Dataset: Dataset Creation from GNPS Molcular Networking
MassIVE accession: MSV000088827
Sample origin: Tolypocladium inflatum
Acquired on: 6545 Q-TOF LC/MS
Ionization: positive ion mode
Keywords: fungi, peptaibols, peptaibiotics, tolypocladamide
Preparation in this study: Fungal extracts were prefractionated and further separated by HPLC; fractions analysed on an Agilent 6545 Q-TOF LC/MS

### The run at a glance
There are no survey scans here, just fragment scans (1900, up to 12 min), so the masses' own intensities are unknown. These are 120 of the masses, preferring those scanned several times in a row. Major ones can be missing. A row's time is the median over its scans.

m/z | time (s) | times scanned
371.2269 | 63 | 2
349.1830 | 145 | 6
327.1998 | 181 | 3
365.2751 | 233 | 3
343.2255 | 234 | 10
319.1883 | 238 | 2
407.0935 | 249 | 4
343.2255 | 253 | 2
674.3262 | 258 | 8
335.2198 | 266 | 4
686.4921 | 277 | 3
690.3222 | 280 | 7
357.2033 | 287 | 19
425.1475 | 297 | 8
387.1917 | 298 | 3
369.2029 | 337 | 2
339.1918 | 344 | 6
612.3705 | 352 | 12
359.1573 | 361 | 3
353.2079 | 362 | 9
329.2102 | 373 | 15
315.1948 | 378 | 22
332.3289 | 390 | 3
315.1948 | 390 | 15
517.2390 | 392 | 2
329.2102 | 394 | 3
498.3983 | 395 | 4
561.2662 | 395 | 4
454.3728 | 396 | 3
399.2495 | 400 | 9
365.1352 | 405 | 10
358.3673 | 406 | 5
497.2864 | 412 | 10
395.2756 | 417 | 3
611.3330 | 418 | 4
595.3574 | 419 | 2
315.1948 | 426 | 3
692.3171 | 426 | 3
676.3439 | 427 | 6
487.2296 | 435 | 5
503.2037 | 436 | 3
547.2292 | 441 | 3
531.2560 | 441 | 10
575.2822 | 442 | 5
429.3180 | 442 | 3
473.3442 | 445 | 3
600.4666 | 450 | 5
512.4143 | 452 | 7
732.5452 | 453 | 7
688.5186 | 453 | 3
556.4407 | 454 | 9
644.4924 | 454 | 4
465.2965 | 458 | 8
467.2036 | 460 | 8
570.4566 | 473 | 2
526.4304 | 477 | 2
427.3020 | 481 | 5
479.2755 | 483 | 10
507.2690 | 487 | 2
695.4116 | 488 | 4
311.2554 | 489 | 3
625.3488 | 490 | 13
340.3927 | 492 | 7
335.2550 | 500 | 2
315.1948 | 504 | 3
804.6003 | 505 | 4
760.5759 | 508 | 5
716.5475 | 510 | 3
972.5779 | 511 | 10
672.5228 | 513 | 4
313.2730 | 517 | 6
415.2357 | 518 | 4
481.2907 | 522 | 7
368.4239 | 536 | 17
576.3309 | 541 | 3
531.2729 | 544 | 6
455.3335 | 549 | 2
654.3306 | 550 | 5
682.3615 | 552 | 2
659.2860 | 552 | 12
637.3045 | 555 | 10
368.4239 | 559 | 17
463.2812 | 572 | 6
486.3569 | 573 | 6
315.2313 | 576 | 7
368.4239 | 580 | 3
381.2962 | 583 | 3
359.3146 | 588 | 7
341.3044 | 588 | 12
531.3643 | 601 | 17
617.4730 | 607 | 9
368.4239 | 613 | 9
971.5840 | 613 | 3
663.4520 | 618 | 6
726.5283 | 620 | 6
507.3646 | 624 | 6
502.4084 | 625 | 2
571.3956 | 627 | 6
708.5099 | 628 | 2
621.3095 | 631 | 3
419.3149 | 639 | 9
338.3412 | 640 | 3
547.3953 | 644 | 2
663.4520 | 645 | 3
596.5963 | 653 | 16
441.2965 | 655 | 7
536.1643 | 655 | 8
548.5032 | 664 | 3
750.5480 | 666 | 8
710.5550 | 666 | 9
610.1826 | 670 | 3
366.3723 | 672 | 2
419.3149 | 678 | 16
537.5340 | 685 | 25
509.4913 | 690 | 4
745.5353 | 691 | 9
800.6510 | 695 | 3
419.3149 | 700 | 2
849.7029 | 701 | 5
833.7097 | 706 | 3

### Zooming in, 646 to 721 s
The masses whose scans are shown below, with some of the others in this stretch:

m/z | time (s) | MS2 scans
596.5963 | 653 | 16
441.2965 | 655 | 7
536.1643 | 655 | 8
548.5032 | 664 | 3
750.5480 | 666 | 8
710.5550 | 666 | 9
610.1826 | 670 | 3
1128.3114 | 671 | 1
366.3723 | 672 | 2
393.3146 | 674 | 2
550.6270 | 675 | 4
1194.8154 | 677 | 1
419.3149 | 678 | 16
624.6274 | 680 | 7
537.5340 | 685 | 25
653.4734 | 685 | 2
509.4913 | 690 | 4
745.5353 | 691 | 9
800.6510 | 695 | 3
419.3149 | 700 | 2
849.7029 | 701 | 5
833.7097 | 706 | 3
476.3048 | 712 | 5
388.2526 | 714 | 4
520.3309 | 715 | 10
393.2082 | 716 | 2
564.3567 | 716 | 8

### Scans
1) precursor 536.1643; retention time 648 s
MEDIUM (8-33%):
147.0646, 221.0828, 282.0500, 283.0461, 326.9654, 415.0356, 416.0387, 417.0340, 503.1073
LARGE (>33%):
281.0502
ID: Reads as siloxane background ion.

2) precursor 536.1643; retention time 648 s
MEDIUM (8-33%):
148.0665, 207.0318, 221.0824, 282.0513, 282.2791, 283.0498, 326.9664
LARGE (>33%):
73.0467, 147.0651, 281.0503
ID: Reads as siloxane background ion.

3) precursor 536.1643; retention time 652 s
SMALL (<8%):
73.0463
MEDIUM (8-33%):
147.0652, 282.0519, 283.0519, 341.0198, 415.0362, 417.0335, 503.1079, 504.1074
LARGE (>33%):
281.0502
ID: Reads as siloxane background ion.

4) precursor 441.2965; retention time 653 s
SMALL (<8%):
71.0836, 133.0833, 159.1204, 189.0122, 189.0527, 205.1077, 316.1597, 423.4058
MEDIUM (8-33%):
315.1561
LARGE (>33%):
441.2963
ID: Likely Diisononyl phthalate, CC(C)CCCCCCOC(=O)c1ccccc1C(=O)OCCCCCCC(C)C or a close isomer (C26H42O4, [M+Na]+).

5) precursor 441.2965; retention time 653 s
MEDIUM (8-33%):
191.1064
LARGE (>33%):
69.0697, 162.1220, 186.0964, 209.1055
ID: The ion is C26H42NaO4+. A better scan would help confirm this. Some main peaks are unassigned, so the spectrum may be mixed.

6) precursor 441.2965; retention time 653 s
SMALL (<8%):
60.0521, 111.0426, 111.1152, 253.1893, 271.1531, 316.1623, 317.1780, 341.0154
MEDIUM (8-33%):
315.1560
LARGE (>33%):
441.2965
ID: C26H42NaO4+; most likely C26H42O4 as [M+Na]+. No structure assigned.

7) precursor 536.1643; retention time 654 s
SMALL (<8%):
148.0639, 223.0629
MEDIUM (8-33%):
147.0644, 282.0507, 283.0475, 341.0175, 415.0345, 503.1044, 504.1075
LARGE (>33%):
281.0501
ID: Reads as siloxane background ion.

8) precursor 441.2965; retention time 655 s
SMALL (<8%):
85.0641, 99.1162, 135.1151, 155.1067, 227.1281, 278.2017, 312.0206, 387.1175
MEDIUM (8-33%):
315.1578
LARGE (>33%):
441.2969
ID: Ion formula probably C26H42NaO4+. Class: Benzene and substituted derivatives.
Annotated peaks: 85.0641 = C5H9O+; 99.1162 = C7H15+; 155.1067 = C9H15O2+; 227.1281 = C12H19O4+; 315.1578 = C17H24NaO4+; 441.2969 = C26H42NaO4+ precursor

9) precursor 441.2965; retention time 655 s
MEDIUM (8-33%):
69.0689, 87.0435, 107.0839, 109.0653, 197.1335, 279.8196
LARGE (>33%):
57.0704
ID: C26H42NaO4+; most likely C26H42O4 as [M+Na]+. No structure assigned. Class: Benzene and substituted derivatives. A better scan would help confirm this.
Annotated peaks: 57.0704 = C4H9+; 69.0689 = C5H9+; 87.0435 = C4H7O2+; 109.0653 = C7H9O+

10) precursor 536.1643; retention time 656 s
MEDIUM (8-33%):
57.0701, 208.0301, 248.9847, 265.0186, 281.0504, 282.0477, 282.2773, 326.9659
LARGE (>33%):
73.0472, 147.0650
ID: Reads as siloxane background ion.

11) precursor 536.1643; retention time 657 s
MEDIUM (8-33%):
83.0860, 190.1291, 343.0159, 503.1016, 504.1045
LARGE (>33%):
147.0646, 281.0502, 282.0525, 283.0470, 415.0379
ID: Reads as siloxane background ion.

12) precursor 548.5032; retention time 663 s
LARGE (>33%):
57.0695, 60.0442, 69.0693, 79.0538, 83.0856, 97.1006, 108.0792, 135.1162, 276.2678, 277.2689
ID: Ion formula probably C35H66NO3+. This spectrum alone may not be enough to confirm it.
Annotated peaks: 57.0695 = C4H9+; 69.0693 = C5H9+; 79.0538 = C6H7+; 83.0856 = C6H11+; 97.1006 = C7H13+; 135.1162 = C10H15+; 276.2678 = C19H34N+

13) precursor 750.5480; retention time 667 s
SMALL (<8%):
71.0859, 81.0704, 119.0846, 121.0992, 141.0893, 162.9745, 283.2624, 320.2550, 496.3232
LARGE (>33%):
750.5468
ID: Ion formula probably C41H77NNaO9+.
Annotated peaks: 71.0859 = C5H11+; 81.0704 = C6H9+; 119.0846 = C9H11+; 141.0893 = C6H14NaO2+; 162.9745 = C3HNO7+•; 283.2624 = C18H35O2+; 320.2550 = C18H35NNaO2+; 750.5468 = C41H77NNaO9+ precursor

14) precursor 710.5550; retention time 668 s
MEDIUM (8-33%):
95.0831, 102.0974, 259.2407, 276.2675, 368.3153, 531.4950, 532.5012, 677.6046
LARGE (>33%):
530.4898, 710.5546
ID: Tentatively the lipid HexCer 35:3;O2 (C41H75NO8, [M+H]+).
Annotated peaks: 259.2407 = C19H31+; 276.2675 = C19H34N+; 368.3153 = C22H42NO3+; 532.5012 = C39H64+•; 710.5546 = C41H76NO8+ precursor

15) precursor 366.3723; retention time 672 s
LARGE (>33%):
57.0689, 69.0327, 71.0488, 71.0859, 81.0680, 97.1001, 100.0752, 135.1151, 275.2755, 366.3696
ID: By mass alone: 97.1001 C7H13+, 71.0859 C5H11+, 57.0689 C4H9+.

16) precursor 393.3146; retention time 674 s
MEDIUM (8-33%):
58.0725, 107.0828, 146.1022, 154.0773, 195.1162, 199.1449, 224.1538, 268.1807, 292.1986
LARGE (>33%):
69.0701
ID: By mass alone: 69.0701 C5H9+. Candidate ion formulas, none certain: C28H41O+, score 0.16.

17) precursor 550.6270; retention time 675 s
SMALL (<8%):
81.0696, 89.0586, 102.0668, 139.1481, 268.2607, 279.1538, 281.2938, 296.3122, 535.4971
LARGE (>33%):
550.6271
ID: Ion formula probably C38H80N+.

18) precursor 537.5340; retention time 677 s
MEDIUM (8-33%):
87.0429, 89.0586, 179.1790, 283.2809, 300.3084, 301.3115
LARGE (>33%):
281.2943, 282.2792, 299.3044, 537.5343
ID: Tentatively N-[2-(hexadecanoylamino)ethyl]hexadecanamide, CCCCCCCCCCCCCCCC(=O)NCCNC(=O)CCCCCCCCCCCCCCC or a related isomer (C34H68N2O2, [M+H]+). Class: Fatty Acyls.
Annotated peaks: 87.0429 = C4H7O2+; 179.1790 = C13H23+; 281.2943 = C18H37N2+; 282.2792 = C18H36NO+; 299.3044 = C18H39N2O+; 537.5343 = C34H69N2O2+ precursor

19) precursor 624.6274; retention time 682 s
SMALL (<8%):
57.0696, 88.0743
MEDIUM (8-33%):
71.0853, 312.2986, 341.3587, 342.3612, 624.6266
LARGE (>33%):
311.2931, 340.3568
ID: Tentatively 2-[2-hydroxyethyl(octadecyl)amino]ethyl octadecanoate, CCCCCCCCCCCCCCCCCCN(CCO)CCOC(=O)CCCCCCCCCCCCCCCCC or a related isomer (C40H81NO3, [M+H]+). Class: Fatty Acyls.
Possible structures for C40H81NO3 [M+H]+ (probability): 2-[2-hydroxyethyl(octadecyl)amino]ethyl octadecanoate, CCCCCCCCCCCCCCCCCCN(CCO)CCOC(=O)CCCCCCCCCCCCCCCCC 0.40; not listed 0.60
Annotated peaks: 57.0696 = C4H9+; 71.0853 = C5H11+; 311.2931 = C20H39O2+; 340.3568 = C22H46NO+; 624.6266 = C40H82NO3+ precursor

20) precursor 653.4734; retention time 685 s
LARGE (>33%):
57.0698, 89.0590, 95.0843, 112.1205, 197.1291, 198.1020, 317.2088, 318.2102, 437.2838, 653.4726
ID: By mass alone: 89.0590 C4H9O2+, 57.0698 C4H9+.

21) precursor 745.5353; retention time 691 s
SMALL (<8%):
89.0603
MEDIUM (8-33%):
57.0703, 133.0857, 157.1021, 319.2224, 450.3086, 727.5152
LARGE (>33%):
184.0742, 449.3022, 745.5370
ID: By mass alone: 89.0603 C4H9O2+, 57.0703 C4H9+.

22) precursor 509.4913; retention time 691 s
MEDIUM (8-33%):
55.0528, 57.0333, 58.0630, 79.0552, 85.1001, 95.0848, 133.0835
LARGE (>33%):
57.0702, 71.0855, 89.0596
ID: By mass alone: 95.0848 C7H11+, 89.0596 C4H9O2+, 85.1001 C6H13+, 79.0552 C6H7+, 71.0855 C5H11+, 57.0702 C4H9+, 57.0333 C3H5O+.

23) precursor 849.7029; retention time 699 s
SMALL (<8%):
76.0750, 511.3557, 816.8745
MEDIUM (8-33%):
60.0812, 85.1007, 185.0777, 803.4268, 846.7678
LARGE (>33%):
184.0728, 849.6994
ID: The ion is C47H98N2O8P+. A better scan would help confirm this.
Annotated peaks: 60.0812 = C3H10N+; 76.0750 = C3H10NO+; 85.1007 = C6H13+; 184.0728 = C5H15NO4P+; 849.6994 = C47H98N2O8P+ precursor

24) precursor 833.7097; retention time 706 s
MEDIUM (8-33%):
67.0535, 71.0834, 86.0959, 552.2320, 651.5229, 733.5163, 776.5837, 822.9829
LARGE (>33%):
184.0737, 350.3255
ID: C47H98N2O7P+; most likely C47H94NO7P as [M+NH4]+. No structure assigned.
Annotated peaks: 67.0535 = C5H7+; 86.0959 = C5H12N+; 184.0737 = C5H15NO4P+

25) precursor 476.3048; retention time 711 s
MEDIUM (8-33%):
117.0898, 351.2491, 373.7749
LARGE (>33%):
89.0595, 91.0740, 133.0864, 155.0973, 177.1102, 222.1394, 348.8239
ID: Ion formula probably C20H46NO11+.

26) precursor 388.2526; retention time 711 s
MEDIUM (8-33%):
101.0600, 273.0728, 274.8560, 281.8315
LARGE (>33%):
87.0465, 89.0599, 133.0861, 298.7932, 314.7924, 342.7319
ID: Likely Octaethylene glycol, OCCOCCOCCOCCOCCOCCOCCOCCO (C16H34O9, [M+NH4]+). Some main peaks are unassigned, so the spectrum may be mixed.

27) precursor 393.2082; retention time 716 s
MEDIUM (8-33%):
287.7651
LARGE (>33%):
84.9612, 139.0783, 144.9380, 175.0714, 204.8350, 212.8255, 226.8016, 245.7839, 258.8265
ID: The ion is C16H34NaO9+. This ion alone may not settle the call. Some main peaks are unassigned, so the spectrum may be mixed.

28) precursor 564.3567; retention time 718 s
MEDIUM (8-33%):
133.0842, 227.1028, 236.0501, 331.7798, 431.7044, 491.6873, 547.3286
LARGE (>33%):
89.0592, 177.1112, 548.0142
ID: Likely dodecaethylene glycol, OCCOCCOCCOCCOCCOCCOCCOCCOCCOCCOCCOCCO (C24H50O13, [M+NH4]+).
Possible structures for C24H50O13 [M+NH4]+ (probability): dodecaethylene glycol, OCCOCCOCCOCCOCCOCCOCCOCCOCCOCCOCCOCCO 0.83; not listed 0.17
Annotated peaks: 89.0592 = C4H9O2+; 177.1112 = C8H17O4+; 547.3286 = C24H51O13+ (loss of NH3)

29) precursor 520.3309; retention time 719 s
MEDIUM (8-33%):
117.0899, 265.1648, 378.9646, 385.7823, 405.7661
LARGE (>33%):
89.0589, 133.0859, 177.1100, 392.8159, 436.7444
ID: Likely undecaethylene glycol, OCCOCCOCCOCCOCCOCCOCCOCCOCCOCCOCCO (C22H46O12, [M+NH4]+). Some main peaks are unassigned, so the spectrum may be mixed.

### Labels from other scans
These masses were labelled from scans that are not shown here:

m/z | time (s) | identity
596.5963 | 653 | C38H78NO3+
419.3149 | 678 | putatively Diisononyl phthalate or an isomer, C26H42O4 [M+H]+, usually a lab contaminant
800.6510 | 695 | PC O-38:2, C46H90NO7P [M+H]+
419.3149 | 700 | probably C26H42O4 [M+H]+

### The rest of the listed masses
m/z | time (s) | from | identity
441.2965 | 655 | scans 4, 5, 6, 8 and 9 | likely Diisononyl phthalate or an isomer, C26H42O4 [M+Na]+, usually a lab contaminant
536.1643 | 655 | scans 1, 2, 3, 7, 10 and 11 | probably a siloxane background ion
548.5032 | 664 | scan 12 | tentatively C35H66NO3+
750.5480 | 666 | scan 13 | tentatively C41H77NNaO9+
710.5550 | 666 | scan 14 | tentatively HexCer 35:3;O2, C41H75NO8 [M+H]+
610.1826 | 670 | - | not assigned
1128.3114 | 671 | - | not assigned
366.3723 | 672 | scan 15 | not assigned
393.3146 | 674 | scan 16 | not assigned
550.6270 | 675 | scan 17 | tentatively C38H80N+
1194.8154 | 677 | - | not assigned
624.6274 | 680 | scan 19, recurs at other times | tentatively 2-[2-hydroxyethyl(octadecyl)amino]ethyl octadecanoate or an isomer, C40H81NO3 [M+H]+, usually a lab contaminant (perhaps background, or a peak's tail)
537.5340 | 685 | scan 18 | tentatively N-[2-(hexadecanoylamino)ethyl]hexadecanamide or an isomer, C34H68N2O2 [M+H]+, usually a lab contaminant
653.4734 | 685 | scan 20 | not assigned
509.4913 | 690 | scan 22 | not assigned
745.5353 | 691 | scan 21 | not assigned
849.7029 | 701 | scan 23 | probably C47H98N2O8P+
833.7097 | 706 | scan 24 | probably C47H94NO7P [M+NH4]+
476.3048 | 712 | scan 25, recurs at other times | tentatively C20H46NO11+ (perhaps background, or a peak's tail)
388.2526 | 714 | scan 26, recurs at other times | likely Octaethylene glycol, C16H34O9 [M+NH4]+ (the spectrum may be mixed), usually a lab contaminant (perhaps background, or a peak's tail)
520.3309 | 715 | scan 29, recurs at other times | likely undecaethylene glycol, C22H46O12 [M+NH4]+ (the spectrum may be mixed), usually a lab contaminant (perhaps background, or a peak's tail)
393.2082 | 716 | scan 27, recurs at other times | probably C16H34NaO9+ (the spectrum may be mixed) (perhaps background, or a peak's tail)
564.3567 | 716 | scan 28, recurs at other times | likely dodecaethylene glycol, C24H50O13 [M+NH4]+, usually a lab contaminant (perhaps background, or a peak's tail)